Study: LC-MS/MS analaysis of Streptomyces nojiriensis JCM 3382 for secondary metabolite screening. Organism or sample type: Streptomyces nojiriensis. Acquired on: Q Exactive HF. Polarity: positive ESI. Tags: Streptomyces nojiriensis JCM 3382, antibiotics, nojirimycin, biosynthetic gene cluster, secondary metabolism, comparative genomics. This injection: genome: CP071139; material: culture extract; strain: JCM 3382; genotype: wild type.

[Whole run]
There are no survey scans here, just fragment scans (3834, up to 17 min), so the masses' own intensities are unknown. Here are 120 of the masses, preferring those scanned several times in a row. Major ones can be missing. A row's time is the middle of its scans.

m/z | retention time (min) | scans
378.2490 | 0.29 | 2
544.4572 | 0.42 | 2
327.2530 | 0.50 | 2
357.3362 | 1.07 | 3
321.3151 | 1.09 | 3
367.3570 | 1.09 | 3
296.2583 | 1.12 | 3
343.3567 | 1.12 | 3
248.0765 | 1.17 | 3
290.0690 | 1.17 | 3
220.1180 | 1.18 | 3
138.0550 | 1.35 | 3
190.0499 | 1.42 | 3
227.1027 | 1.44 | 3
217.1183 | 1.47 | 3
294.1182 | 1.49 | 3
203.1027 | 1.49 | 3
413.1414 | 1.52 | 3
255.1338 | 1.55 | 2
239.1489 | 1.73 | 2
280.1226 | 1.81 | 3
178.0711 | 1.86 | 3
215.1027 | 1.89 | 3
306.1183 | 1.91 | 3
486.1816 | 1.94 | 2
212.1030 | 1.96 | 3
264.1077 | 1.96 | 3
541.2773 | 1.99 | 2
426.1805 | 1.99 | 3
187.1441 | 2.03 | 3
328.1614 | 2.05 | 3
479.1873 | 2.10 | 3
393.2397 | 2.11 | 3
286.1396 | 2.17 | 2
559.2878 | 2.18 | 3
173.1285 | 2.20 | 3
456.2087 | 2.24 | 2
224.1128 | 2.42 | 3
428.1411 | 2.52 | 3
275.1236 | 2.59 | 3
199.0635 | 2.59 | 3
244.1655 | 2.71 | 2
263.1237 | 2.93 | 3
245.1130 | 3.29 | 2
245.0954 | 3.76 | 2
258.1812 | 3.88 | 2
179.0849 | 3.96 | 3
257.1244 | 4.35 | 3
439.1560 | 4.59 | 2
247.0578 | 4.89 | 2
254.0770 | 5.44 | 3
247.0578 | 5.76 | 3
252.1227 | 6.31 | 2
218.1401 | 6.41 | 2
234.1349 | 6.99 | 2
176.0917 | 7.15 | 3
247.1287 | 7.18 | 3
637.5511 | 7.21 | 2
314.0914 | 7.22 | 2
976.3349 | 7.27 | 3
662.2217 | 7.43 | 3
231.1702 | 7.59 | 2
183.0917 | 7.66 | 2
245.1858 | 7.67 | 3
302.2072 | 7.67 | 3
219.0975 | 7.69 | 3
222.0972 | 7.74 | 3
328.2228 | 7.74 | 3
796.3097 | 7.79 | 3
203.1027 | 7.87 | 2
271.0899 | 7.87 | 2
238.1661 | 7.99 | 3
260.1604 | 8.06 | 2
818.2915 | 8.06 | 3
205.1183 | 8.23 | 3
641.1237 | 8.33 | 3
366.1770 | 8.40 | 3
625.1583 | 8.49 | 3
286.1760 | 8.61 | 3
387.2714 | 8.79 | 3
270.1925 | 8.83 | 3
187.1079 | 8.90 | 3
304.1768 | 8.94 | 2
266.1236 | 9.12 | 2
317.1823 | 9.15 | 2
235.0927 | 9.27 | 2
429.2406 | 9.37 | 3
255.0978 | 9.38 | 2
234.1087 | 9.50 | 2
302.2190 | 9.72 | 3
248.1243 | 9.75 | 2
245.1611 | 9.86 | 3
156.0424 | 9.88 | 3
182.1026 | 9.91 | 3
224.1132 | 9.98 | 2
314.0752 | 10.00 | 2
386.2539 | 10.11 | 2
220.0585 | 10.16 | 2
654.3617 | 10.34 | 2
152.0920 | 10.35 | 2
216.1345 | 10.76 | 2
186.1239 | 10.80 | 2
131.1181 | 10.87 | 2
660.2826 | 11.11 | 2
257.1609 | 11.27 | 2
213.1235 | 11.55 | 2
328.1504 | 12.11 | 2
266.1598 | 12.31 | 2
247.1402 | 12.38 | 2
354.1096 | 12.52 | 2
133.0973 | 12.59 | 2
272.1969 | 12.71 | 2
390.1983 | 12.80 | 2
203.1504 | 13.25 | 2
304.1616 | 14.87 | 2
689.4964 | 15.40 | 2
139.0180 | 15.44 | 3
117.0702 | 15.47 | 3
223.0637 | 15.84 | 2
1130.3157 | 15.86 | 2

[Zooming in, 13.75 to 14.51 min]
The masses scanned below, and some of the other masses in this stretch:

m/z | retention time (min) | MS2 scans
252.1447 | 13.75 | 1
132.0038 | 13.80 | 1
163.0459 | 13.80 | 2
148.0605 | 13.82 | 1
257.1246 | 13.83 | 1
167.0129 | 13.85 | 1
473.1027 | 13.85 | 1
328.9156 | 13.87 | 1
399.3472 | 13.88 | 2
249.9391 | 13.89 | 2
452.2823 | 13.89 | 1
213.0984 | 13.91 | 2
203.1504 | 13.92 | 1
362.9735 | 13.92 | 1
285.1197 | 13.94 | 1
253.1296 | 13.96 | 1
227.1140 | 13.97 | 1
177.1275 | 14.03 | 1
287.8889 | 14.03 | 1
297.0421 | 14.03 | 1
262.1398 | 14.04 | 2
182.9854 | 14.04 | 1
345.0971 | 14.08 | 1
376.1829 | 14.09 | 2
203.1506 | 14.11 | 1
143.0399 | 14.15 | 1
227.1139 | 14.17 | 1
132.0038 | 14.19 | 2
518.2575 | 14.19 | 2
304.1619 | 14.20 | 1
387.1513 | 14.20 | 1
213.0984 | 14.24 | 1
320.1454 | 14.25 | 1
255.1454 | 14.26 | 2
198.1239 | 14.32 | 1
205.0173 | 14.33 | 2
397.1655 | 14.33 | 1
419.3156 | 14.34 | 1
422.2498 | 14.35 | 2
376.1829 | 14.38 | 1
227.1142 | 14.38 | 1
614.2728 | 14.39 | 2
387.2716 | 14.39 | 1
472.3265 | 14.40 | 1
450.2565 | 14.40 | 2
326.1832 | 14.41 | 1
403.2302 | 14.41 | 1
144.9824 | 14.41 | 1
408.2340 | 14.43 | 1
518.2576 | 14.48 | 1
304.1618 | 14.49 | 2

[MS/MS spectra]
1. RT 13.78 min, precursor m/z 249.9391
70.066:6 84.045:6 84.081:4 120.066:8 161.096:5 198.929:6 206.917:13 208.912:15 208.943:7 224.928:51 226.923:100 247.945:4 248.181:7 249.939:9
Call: No confident formula. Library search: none.

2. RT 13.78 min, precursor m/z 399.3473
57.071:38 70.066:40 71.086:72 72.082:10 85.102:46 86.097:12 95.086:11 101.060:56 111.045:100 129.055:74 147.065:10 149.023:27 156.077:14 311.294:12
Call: Low-mass fragments fit 156.077 C6H10N3O2+, 149.023 C8H5O3+, 147.065 C6H11O4+, 129.055 C6H9O3+, 111.045 C6H7O2+, 101.060 C5H9O2+, 95.086 C7H11+, 86.097 C5H12N+, 85.102 C6H13+. Commonly read as 149.023 (phthalate), though other structures fit. No confident formula. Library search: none.

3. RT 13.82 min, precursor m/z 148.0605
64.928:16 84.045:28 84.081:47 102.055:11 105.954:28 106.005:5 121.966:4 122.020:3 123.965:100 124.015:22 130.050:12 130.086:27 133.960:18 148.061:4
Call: The ion is C5H10NO4+. Much of the strong signal is not assigned to this ion.

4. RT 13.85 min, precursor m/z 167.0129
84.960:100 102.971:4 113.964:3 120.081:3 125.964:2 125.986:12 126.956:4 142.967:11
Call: Reads as inorganic or metal-containing ion.

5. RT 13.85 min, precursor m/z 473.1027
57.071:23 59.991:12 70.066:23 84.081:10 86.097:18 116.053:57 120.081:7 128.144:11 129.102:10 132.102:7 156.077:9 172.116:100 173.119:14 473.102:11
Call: Low-mass fragments fit 156.077 C6H10N3O2+, 132.102 C6H14NO2+, 129.102 C6H13N2O+, 128.144 C8H18N+, 120.081 C8H10N+, 86.097 C5H12N+, 84.081 C5H10N+. Commonly read as 86.097 (leucine or isoleucine immonium), though other structures fit. No confident formula. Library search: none.

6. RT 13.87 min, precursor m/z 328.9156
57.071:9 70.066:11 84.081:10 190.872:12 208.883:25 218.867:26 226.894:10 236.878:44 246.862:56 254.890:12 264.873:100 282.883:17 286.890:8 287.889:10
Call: Reads as inorganic or metal-containing ion. A better scan would help confirm this.

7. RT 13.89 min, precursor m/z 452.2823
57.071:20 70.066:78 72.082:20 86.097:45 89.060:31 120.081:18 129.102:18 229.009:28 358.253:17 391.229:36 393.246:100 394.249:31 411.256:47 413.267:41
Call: Low-mass fragments fit 129.102 C6H13N2O+, 120.081 C8H10N+, 89.060 C4H9O2+, 86.097 C5H12N+. Commonly read as 120.081 (phenylalanine immonium), 89.060 (polyethylene glycol unit), 86.097 (leucine or isoleucine immonium), though other structures fit. No confident formula. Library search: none.

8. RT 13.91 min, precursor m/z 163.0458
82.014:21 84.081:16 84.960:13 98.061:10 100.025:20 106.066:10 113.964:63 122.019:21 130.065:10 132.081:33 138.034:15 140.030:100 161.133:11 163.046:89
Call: Low-mass fragments fit 130.065 C9H8N+. No confident formula. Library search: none.

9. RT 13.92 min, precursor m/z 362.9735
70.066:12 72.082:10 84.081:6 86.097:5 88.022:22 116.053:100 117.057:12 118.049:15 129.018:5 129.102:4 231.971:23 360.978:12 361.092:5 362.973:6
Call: Low-mass fragments fit 86.097 C5H12N+, 84.081 C5H10N+. No confident formula. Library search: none.

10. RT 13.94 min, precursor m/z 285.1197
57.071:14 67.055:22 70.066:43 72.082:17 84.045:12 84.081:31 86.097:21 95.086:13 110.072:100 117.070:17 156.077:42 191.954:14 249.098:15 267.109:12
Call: Likely formula C11H16N4O5 ([M+H]+, ion C11H17N4O5+). Likely class: Carboxylic acids and derivatives.
Fragment ions: 57.071 C4H9+; 67.055 C5H7+; 70.066 C4H8N+; 72.082 C4H10N+; 84.045 C4H6NO+; 84.081 C5H10N+; 86.097 C5H12N+ loss of C6H5N3O5; 95.086 C7H11+ loss of C4H6N4O5; 110.072 C5H8N3+ loss of C6H9NO5; 117.070 C9H9+ loss of C2H8N4O5; 156.077 C6H10N3O2+ loss of C5H7NO3; 249.098 C11H13N4O3+ loss of 2 H2O; 267.109 C11H15N4O4+ loss of H2O

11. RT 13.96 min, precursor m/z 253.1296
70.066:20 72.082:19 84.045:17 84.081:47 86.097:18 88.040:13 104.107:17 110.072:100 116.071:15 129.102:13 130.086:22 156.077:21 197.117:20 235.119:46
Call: Likely formula C11H16N4O3 ([M+H]+, ion C11H17N4O3+). Likely class: Carboxylic acids and derivatives.
Ranked candidates for C11H16N4O3 [M+H]+: Histidylproline, NC(Cc1c[nH]cn1)C(=O)N1CCCC1C(=O)O: 22%; not listed: 78%
Fragment ions: 70.066 C4H8N+ loss of C7H9N3O3; 72.082 C4H10N+ loss of C7H7N3O3; 84.045 C4H6NO+ loss of C7H11N3O2; 84.081 C5H10N+ loss of C6H7N3O3; 86.097 C5H12N+ loss of C6H5N3O3; 88.040 C3H6NO2+ loss of C8H11N3O; 104.107 C5H14NO+ loss of C6H3N3O2; 110.072 C5H8N3+ loss of C6H9NO3; 116.071 C5H10NO2+ loss of C6H7N3O; 129.102 C6H13N2O+ loss of C5H4N2O2; 130.086 C6H12NO2+ loss of C5H5N3O; 156.077 C6H10N3O2+ loss of C5H7NO; 235.119 C11H15N4O2+ loss of H2O

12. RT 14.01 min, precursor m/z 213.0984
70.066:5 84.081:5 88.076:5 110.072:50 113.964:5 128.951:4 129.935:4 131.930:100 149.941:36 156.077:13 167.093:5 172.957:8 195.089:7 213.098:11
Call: Likely formula C8H12N4O3 ([M+H]+, ion C8H13N4O3+). Much of the strong signal is not assigned to this ion.

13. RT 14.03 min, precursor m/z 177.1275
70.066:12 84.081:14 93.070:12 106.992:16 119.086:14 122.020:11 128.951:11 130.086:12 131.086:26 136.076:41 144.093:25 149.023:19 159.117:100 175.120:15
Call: Neutral losses: H2O to 159.117, C2H6O to 131.086. Low-mass fragments fit 159.117 C12H15+, 131.086 C10H11+, 119.086 C9H11+, 93.070 C7H9+. No confident formula. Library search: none.

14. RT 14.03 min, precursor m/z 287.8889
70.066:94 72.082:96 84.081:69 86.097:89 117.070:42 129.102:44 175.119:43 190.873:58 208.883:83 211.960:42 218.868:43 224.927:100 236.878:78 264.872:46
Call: Low-mass fragments fit 86.097 C5H12N+, 84.081 C5H10N+. Commonly read as 86.097 (leucine or isoleucine immonium), 84.081 (lysine or pipecolate immonium), though other structures fit. No confident formula. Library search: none.

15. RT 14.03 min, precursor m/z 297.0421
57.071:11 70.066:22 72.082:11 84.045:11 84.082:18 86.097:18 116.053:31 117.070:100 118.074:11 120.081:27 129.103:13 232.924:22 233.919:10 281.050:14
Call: Low-mass fragments fit 117.070 C9H9+. No confident formula. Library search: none.

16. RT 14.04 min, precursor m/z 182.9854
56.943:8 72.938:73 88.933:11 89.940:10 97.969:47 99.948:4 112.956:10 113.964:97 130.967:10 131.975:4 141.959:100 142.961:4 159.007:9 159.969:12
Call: Reads as inorganic or metal-containing ion.

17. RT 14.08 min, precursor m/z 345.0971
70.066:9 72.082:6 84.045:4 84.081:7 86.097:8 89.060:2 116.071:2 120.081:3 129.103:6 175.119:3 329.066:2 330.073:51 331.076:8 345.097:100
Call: Low-mass fragments fit 129.103 C6H13N2O+, 120.081 C8H10N+, 86.097 C5H12N+, 84.081 C5H10N+, 84.045 C4H6NO+. Commonly read as 86.097 (leucine or isoleucine immonium), though other structures fit. No confident formula. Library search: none.

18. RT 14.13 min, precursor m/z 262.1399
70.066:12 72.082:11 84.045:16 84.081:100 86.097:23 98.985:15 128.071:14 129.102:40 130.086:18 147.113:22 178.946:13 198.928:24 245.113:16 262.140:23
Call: [M+H]+ of C10H19N3O5; a weak lead is Alpha-Aspartyl-lysine, NCCCCC(NC(=O)C(N)CC(=O)O)C(=O)O or something close to it.
Fragment ions: 70.066 C4H8N+ loss of C6H12N2O5; 72.082 C4H10N+ loss of C6H10N2O5; 84.045 C4H6NO+ loss of C6H14N2O4; 84.081 C5H10N+ loss of C5H10N2O5; 86.097 C5H12N+ loss of C5H8N2O5; 128.071 C6H10NO2+ loss of C4H10N2O3; 129.102 C6H13N2O+ loss of C4H7NO4; 130.086 C6H12NO2+ loss of C4H8N2O3; 147.113 C6H15N2O2+ loss of C4H5NO3; 262.140 precursor

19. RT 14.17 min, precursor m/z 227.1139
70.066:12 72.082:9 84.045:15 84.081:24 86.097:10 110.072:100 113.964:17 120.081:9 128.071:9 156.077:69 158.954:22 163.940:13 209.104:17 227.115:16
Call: Likely formula C9H14N4O3 ([M+H]+, ion C9H15N4O3+). Likely class: Carboxylic acids and derivatives.
Fragment ions: 70.066 C4H8N+ loss of C5H7N3O3; 72.082 C4H10N+ loss of C5H5N3O3; 84.045 C4H6NO+ loss of C5H9N3O2; 84.081 C5H10N+ loss of C4H5N3O3; 86.097 C5H12N+ loss of C4H3N3O3; 110.072 C5H8N3+ loss of C4H7NO3; 120.081 C8H10N+ loss of CH5N3O3; 128.071 C6H10NO2+ loss of C3H5N3O; 156.077 C6H10N3O2+ loss of C3H5NO; 209.104 C9H13N4O2+ loss of H2O; 227.115 precursor

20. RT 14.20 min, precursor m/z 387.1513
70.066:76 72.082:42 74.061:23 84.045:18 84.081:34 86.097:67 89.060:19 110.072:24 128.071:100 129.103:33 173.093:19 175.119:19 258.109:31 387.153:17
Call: Neutral losses: C5H7NO3 to 258.109. Low-mass fragments fit 173.093 C7H13N2O3+, 129.103 C6H13N2O+, 128.071 C6H10NO2+, 110.072 C5H8N3+, 89.060 C4H9O2+, 86.097 C5H12N+, 84.081 C5H10N+, 84.045 C4H6NO+. Commonly read as 110.072 (histidine immonium), 89.060 (polyethylene glycol unit), 86.097 (leucine or isoleucine immonium), though other structures fit. No confident formula. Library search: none.

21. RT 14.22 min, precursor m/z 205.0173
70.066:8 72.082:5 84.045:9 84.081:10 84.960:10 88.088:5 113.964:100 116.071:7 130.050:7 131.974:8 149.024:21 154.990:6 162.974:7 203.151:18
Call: No confident formula. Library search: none.

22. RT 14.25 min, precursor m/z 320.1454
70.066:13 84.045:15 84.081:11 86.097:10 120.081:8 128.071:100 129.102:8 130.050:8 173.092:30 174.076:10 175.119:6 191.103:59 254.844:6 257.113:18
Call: [M+H]+ of C12H21N3O7; a weak lead is gamma-glutamyl-meso-diaminopimelic acid, NC(CCCC(NC(=O)CCC(N)C(=O)O)C(=O)O)C(=O)O or something close to it. Likely class: Carboxylic acids and derivatives.
Ranked candidates for C12H21N3O7 [M+H]+: gamma-glutamyl-meso-diaminopimelic acid, NC(CCCC(NC(=O)CCC(N)C(=O)O)C(=O)O)C(=O)O: 30%; not listed: 70%
Fragment ions: 70.066 C4H8N+; 84.045 C4H6NO+; 84.081 C5H10N+; 86.097 C5H12N+; 120.081 C8H10N+; 128.071 C6H10NO2+ loss of C6H12N2O5; 129.102 C6H13N2O+ loss of C6H9NO6; 130.050 C5H8NO3+ loss of C7H14N2O4; 173.092 C7H13N2O3+ loss of C5H9NO4; 174.076 C7H12NO4+ loss of C5H10N2O3; 191.103 C7H15N2O4+ loss of C5H7NO3; 257.113 C11H17N2O5+ loss of CH5NO2

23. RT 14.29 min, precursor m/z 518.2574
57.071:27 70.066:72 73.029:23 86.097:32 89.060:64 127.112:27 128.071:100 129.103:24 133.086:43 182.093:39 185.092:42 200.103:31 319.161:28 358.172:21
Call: Low-mass fragments fit 133.086 C6H13O3+, 129.103 C6H13N2O+, 128.071 C6H10NO2+, 127.112 C8H15O+, 89.060 C4H9O2+, 86.097 C5H12N+, 73.029 C3H5O2+. Commonly read as 133.086 (polyethylene glycol unit), 89.060 (polyethylene glycol unit), 86.097 (leucine or isoleucine immonium), though other structures fit. No confident formula. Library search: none.

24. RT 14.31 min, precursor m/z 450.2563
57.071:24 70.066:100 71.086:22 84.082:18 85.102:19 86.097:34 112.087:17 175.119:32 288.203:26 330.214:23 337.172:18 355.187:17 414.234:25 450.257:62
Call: Likely formula C18H35N5O8 ([M+H]+, ion C18H36N5O8+). Likely class: Carboxylic acids and derivatives.
Fragment ions: 57.071 C4H9+; 70.066 C4H8N+; 71.086 C5H11+; 84.082 C5H10N+; 85.102 C6H13+; 86.097 C5H12N+; 112.087 C5H10N3+; 175.119 C6H15N4O2+; 288.203 C12H26N5O3+ loss of C6H10O5; 330.214 C14H28N5O4+ loss of C4H8O4; 337.172 C12H25N4O7+ loss of C6H11NO; 355.187 C17H27N2O6+; 450.257 precursor

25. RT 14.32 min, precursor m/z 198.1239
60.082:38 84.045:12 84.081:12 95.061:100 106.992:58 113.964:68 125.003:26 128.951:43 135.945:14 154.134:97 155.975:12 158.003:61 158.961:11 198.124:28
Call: Tentative composition C9H16N3O2+. Much of the strong signal is not assigned to this ion.

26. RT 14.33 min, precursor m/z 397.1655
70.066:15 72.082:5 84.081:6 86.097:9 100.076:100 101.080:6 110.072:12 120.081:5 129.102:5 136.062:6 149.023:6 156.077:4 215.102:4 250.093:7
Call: Low-mass fragments fit 149.023 C8H5O3+, 136.062 C5H6N5+, 129.102 C6H13N2O+, 110.072 C5H8N3+, 100.076 C5H10NO+, 86.097 C5H12N+, 84.081 C5H10N+. Ranked ion formulas (unconfirmed): C16H25N6O4S+ 0.10. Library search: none.

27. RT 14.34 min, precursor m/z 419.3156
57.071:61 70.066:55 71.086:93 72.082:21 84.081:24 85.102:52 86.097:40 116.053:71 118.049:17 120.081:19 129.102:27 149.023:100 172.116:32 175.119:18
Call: Low-mass fragments fit 149.023 C8H5O3+, 129.102 C6H13N2O+, 120.081 C8H10N+, 86.097 C5H12N+, 85.102 C6H13+. Commonly read as 149.023 (phthalate), 120.081 (phenylalanine immonium), 86.097 (leucine or isoleucine immonium), though other structures fit. No confident formula. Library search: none.

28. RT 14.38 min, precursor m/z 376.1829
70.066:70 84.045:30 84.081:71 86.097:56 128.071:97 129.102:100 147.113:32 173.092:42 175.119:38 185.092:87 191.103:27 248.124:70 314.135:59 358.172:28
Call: Likely formula C14H25N5O7 ([M+H]+, ion C14H26N5O7+).
Fragment ions: 70.066 C4H8N+; 84.045 C4H6NO+; 84.081 C5H10N+; 86.097 C5H12N+; 128.071 C6H10NO2+; 129.102 C6H13N2O+; 147.113 C6H15N2O2+; 173.092 C7H13N2O3+; 175.119 C6H15N4O2+; 185.092 C8H13N2O3+ loss of C6H13N3O4; 191.103 C7H15N2O4+ loss of C7H11N3O3; 248.124 C9H18N3O5+ loss of C5H8N2O2; 314.135 C13H20N3O6+ loss of CH6N2O; 358.172 C14H24N5O6+ loss of H2O

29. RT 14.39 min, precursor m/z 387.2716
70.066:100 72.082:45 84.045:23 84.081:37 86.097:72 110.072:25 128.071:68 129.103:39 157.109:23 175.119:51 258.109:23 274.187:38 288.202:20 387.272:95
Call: [M+H]+ of C17H34N6O4; a weak lead is Ile-Arg-Val, CCC(C)C(N)C(=O)NC(CCCN=C(N)N)C(=O)NC(C(=O)O)C(C)C or something close to it. Likely class: Polypeptides.
Ranked candidates for C17H34N6O4 [M+H]+: Ile-Arg-Val, CCC(C)C(N)C(=O)NC(CCCN=C(N)N)C(=O)NC(C(=O)O)C(C)C: 17%; not listed: 83%
Fragment ions: 70.066 C4H8N+; 72.082 C4H10N+; 84.045 C4H6NO+; 84.081 C5H10N+; 86.097 C5H12N+; 110.072 C5H8N3+; 128.071 C6H10NO2+; 129.103 C6H13N2O+; 157.109 C6H13N4O+; 175.119 C6H15N4O2+; 274.187 C11H24N5O3+ loss of C6H11NO; 387.272 precursor

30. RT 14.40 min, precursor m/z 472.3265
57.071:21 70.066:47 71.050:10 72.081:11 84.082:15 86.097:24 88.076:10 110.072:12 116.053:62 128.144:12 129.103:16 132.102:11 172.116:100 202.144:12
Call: Tentative composition C25H46NO7+. The call may need more than this one scan. Much of the strong signal is not assigned to this ion.

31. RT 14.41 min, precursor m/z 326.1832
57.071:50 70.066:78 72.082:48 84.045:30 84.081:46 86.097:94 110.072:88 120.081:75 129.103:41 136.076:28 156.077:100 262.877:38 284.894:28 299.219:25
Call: Low-mass fragments fit 156.077 C6H10N3O2+, 136.076 C8H10NO+, 129.103 C6H13N2O+, 120.081 C8H10N+, 110.072 C5H8N3+, 86.097 C5H12N+, 84.045 C4H6NO+. Commonly read as 136.076 (tyrosine immonium), 120.081 (phenylalanine immonium), 110.072 (histidine immonium), though other structures fit. No confident formula. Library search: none.

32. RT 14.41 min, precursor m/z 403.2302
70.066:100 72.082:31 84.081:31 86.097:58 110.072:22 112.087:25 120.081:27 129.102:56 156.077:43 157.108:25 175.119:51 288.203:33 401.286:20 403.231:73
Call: Likely formula C16H30N6O6 ([M+H]+, ion C16H31N6O6+).
Ranked candidates for C16H30N6O6 [M+H]+: Asp-Ile-Arg, CCC(C)C(NC(=O)C(N)CC(=O)O)C(=O)NC(CCCN=C(N)N)C(=O)O: 20%; aspartylleucylarginine, CC(C)CC(NC(=O)C(N)CC(=O)O)C(=O)NC(CCCN=C(N)N)C(=O)O: 12%; leucylaspartylarginine, CC(C)CC(N)C(=O)NC(CC(=O)O)C(=O)NC(CCCN=C(N)N)C(=O)O: 6%; isoleucylaspartylarginine, CCC(C)C(N)C(=O)NC(CC(=O)O)C(=O)NC(CCCN=C(N)N)C(=O)O: 5%; Arg-Ile-Asp, CCC(C)C(NC(=O)C(N)CCCN=C(N)N)C(=O)NC(CC(=O)O)C(=O)O: 3%; not listed: 54%
Fragment ions: 70.066 C4H8N+; 72.082 C4H10N+; 84.081 C5H10N+; 86.097 C5H12N+; 110.072 C5H8N3+; 112.087 C5H10N3+; 120.081 C8H10N+; 129.102 C6H13N2O+; 156.077 C6H10N3O2+; 157.108 C6H13N4O+; 175.119 C6H15N4O2+; 288.203 C12H26N5O3+ loss of C4H5NO3; 403.231 precursor

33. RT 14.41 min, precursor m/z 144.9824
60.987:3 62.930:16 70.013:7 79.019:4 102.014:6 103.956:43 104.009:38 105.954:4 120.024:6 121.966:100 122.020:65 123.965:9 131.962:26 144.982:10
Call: Likely iron adduct ion: FeC3H7NO2+.

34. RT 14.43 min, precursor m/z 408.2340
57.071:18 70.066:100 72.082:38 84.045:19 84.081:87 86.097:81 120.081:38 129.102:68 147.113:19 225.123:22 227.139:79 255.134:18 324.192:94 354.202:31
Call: Neutral losses: 3 H2O to 354.202. Low-mass fragments fit 147.113 C6H15N2O2+, 129.102 C6H13N2O+, 120.081 C8H10N+, 86.097 C5H12N+, 84.081 C5H10N+, 84.045 C4H6NO+. Commonly read as 120.081 (phenylalanine immonium), 86.097 (leucine or isoleucine immonium), 84.081 (lysine or pipecolate immonium), though other structures fit. No confident formula. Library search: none.

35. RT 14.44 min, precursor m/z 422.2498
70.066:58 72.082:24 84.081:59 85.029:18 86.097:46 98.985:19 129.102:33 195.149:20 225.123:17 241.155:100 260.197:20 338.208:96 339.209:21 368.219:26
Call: Likely formula C18H35N3O8 ([M+H]+, ion C18H36N3O8+). Likely class: Carboxylic acids and derivatives.
Fragment ions: 70.066 C4H8N+; 72.082 C4H10N+; 84.081 C5H10N+; 85.029 C4H5O2+; 86.097 C5H12N+; 129.102 C6H13N2O+; 195.149 C11H19N2O+; 225.123 C11H17N2O3+; 241.155 C12H21N2O3+ loss of C6H15NO5; 260.197 C12H26N3O3+ loss of C6H10O5; 338.208 C17H28N3O4+; 368.219 C18H30N3O5+ loss of 3 H2O

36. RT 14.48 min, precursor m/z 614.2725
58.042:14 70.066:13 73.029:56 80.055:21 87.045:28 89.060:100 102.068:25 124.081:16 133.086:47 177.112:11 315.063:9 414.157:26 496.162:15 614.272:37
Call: Low-mass fragments fit 133.086 C6H13O3+, 89.060 C4H9O2+, 87.045 C4H7O2+. Commonly read as 133.086 (polyethylene glycol unit), 89.060 (polyethylene glycol unit), though other structures fit. No confident formula. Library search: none.

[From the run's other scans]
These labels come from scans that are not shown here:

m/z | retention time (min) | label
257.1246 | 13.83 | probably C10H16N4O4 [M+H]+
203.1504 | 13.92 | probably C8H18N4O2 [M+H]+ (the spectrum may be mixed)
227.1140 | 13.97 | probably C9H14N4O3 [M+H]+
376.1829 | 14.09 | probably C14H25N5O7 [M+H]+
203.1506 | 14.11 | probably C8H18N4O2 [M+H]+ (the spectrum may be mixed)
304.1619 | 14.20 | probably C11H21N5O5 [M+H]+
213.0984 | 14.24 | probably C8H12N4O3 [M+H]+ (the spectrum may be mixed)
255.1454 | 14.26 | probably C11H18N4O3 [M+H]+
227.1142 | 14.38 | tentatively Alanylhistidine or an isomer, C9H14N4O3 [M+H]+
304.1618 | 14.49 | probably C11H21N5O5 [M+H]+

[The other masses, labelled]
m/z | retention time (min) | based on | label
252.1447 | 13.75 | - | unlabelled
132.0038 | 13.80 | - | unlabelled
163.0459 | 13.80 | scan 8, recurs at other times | unlabelled (perhaps background, or a peak's tail)
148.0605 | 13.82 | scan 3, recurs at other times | probably C5H10NO4+ (the spectrum may be mixed) (perhaps background, or a peak's tail)
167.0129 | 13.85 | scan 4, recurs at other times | probably an inorganic or metal-containing ion (perhaps background, or a peak's tail)
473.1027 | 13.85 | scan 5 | unlabelled
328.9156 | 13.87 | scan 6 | probably an inorganic or metal-containing ion
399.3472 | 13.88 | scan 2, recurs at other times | unlabelled (perhaps background, or a peak's tail)
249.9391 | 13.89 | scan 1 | unlabelled
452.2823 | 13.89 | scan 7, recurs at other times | unlabelled (perhaps background, or a peak's tail)
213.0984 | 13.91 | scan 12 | probably C8H12N4O3 [M+H]+ (the spectrum may be mixed)
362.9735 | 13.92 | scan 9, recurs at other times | unlabelled (perhaps background, or a peak's tail)
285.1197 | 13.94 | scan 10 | probably C11H16N4O5 [M+H]+
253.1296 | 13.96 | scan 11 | probably C11H16N4O3 [M+H]+
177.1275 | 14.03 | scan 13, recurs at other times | unlabelled (perhaps background, or a peak's tail)
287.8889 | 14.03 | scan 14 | unlabelled
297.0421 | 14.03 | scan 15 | unlabelled
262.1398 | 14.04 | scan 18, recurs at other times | tentatively Alpha-Aspartyl-lysine or an isomer, C10H19N3O5 [M+H]+ (perhaps background, or a peak's tail)
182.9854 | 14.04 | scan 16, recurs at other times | probably an inorganic or metal-containing ion (perhaps background, or a peak's tail)
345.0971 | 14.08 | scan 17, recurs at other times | unlabelled (perhaps background, or a peak's tail)
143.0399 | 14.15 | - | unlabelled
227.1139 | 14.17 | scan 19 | probably C9H14N4O3 [M+H]+
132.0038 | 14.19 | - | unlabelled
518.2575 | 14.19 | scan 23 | unlabelled
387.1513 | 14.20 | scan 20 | unlabelled
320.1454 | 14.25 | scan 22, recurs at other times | tentatively gamma-glutamyl-meso-diaminopimelic acid or an isomer, C12H21N3O7 [M+H]+ (perhaps background, or a peak's tail)
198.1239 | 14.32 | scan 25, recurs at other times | tentatively C9H16N3O2+ (the spectrum may be mixed) (perhaps background, or a peak's tail)
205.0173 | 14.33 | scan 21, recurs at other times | unlabelled (perhaps background, or a peak's tail)
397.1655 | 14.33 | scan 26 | unlabelled
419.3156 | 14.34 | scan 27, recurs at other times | unlabelled (perhaps background, or a peak's tail)
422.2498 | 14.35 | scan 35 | probably C18H35N3O8 [M+H]+
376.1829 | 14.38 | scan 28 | probably C14H25N5O7 [M+H]+
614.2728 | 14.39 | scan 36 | unlabelled
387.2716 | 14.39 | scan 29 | tentatively Ile-Arg-Val or an isomer, C17H34N6O4 [M+H]+
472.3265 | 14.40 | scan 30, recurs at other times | tentatively C25H46NO7+ (the spectrum may be mixed) (perhaps background, or a peak's tail)
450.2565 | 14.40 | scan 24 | probably C18H35N5O8 [M+H]+
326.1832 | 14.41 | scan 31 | unlabelled
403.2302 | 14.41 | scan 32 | probably C16H30N6O6 [M+H]+
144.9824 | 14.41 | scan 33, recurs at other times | probably an iron adduct ion (perhaps background, or a peak's tail)
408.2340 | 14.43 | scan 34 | unlabelled
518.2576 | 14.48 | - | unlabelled